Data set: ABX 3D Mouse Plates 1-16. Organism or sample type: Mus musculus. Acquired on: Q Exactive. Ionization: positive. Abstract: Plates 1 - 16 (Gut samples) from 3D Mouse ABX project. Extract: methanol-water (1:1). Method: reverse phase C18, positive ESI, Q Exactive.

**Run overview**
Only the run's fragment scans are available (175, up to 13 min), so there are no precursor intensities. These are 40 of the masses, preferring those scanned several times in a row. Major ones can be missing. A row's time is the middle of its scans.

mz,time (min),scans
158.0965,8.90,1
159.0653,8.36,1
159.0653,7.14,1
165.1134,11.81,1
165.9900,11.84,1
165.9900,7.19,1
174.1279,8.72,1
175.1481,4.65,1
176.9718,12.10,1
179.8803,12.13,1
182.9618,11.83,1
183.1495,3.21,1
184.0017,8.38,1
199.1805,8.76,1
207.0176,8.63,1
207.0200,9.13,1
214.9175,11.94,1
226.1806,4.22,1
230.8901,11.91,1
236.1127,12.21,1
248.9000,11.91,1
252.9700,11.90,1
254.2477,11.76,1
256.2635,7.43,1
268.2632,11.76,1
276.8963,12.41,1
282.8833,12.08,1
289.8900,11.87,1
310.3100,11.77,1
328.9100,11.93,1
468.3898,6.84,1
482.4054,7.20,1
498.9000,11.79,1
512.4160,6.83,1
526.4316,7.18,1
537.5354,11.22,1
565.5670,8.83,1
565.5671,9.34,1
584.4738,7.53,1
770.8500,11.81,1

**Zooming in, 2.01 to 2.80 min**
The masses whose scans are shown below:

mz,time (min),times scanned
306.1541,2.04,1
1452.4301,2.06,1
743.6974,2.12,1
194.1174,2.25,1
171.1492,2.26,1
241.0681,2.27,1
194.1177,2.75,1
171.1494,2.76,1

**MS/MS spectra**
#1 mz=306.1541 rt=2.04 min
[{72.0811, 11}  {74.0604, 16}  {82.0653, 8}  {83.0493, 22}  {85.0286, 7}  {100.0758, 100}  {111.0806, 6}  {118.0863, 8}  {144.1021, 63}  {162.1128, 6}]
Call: Losses from the precursor: C6H10O5 to 144.1021. Ranked ion formulas (unconfirmed): C13H24NO7+ 0.85. Under C13H24NO7+: assigned product ions: 162.1128 C7H16NO3+, 111.0806 C7H11O+, 85.0286 C4H5O2+, 83.0493 C5H7O+. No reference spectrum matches.

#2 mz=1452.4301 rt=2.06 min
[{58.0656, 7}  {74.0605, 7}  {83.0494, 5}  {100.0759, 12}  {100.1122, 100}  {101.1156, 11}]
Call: Formula: undetermined. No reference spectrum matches.

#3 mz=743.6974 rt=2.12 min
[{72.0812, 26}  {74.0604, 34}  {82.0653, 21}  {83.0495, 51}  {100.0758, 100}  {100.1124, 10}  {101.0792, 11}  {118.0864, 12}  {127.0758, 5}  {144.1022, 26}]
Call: Ranked ion formulas (unconfirmed): C43H91N4O5+ 0.13. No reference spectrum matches.

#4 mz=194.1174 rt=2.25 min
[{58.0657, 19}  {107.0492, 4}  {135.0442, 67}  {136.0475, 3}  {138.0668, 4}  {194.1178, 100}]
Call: [M]+ of C11H16NO2; best candidate, uncertain: (4-carboxyphenyl)methyl-trimethylazanium, C[N+](C)(C)Cc1ccc(C(=O)O)cc1. Estimated probability 0.58.
Chance of each structure for C11H16NO2 [M]+:
  (4-carboxyphenyl)methyl-trimethylazanium, C[N+](C)(C)Cc1ccc(C(=O)O)cc1 0.58
  (3-carboxyphenyl)methyl-trimethylazanium, C[N+](C)(C)Cc1cccc(C(=O)O)c1 0.06
  none of these 0.36
Peaks:
  58.0657 C3H8N+
  107.0492 C7H7O+ (loss of C4H9NO)
  135.0442 C8H7O2+ (loss of C3H9N)
  194.1178 C11H16NO2+ precursor

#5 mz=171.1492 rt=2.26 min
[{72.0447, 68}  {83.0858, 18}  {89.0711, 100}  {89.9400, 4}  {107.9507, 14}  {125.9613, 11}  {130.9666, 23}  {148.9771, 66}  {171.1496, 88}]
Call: [M+H]+ of C9H18N2O; a weak lead is 3-Cyclohexyl-1,1-dimethylurea, CN(C)C(=O)NC1CCCCC1 or something close to it. Estimated probability 0.65.
Chance of each structure for C9H18N2O [M+H]+:
  3-Cyclohexyl-1,1-dimethylurea, CN(C)C(=O)NC1CCCCC1 0.35
  none of these 0.65
Peaks:
  72.0447 C3H6NO+ (loss of C6H13N)
  83.0858 C6H11+ (loss of C3H8N2O)
  89.0711 C3H9N2O+ (loss of C6H10)
  171.1496 C9H19N2O+ precursor

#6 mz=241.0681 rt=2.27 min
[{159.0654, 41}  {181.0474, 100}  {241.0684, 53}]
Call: [M+Na]+ of C9H14O6, probably triacetin, CC(=O)OCC(COC(C)=O)OC(C)=O. Estimated probability 0.78. Likely class: Glycerolipids.
Chance of each structure for C9H14O6 [M+Na]+:
  triacetin, CC(=O)OCC(COC(C)=O)OC(C)=O 0.78
  none of these 0.22
Peaks:
  159.0654 C7H11O4+ (loss of C2H3NaO2)
  181.0474 C7H10NaO4+ (loss of C2H4O2)
  241.0684 C9H14NaO6+ precursor

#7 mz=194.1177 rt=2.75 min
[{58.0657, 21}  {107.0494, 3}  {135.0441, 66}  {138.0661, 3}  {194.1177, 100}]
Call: [M]+ of C11H16NO2; best candidate, uncertain: (4-carboxyphenyl)methyl-trimethylazanium, C[N+](C)(C)Cc1ccc(C(=O)O)cc1. Estimated probability 0.58.
Chance of each structure for C11H16NO2 [M]+:
  (4-carboxyphenyl)methyl-trimethylazanium, C[N+](C)(C)Cc1ccc(C(=O)O)cc1 0.58
  (3-carboxyphenyl)methyl-trimethylazanium, C[N+](C)(C)Cc1cccc(C(=O)O)c1 0.06
  none of these 0.36
Peaks:
  58.0657 C3H8N+
  107.0494 C7H7O+ (loss of C4H9NO)
  135.0441 C8H7O2+ (loss of C3H9N)
  194.1177 C11H16NO2+ precursor

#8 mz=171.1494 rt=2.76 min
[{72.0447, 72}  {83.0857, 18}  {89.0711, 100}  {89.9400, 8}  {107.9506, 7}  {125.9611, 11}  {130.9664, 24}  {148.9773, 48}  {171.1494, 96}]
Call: [M+H]+ of C9H18N2O; a weak lead is 3-Cyclohexyl-1,1-dimethylurea, CN(C)C(=O)NC1CCCCC1 or something close to it. Estimated probability 0.65.
Chance of each structure for C9H18N2O [M+H]+:
  3-Cyclohexyl-1,1-dimethylurea, CN(C)C(=O)NC1CCCCC1 0.35
  none of these 0.65
Peaks:
  72.0447 C3H6NO+ (loss of C6H13N)
  83.0857 C6H11+ (loss of C3H8N2O)
  89.0711 C3H9N2O+ (loss of C6H10)
  171.1494 C9H19N2O+ precursor

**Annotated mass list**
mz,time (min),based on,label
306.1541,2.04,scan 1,unknown
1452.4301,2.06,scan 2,unknown
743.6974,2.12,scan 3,unknown
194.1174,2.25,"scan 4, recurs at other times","tentatively (4-carboxyphenyl)methyl-trimethylazanium, C11H16NO2 [M]+, usually a lab contaminant (perhaps background, or a peak's tail)"
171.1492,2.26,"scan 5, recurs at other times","tentatively 3-Cyclohexyl-1,1-dimethylurea or an isomer, C9H18N2O [M+H]+ (perhaps background, or a peak's tail)"
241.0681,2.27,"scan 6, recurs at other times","likely triacetin, C9H14O6 [M+Na]+ (perhaps background, or a peak's tail)"
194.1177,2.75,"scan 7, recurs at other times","tentatively (4-carboxyphenyl)methyl-trimethylazanium, C11H16NO2 [M]+, usually a lab contaminant (perhaps background, or a peak's tail)"
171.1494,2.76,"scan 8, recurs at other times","tentatively 3-Cyclohexyl-1,1-dimethylurea or an isomer, C9H18N2O [M+H]+ (perhaps background, or a peak's tail)"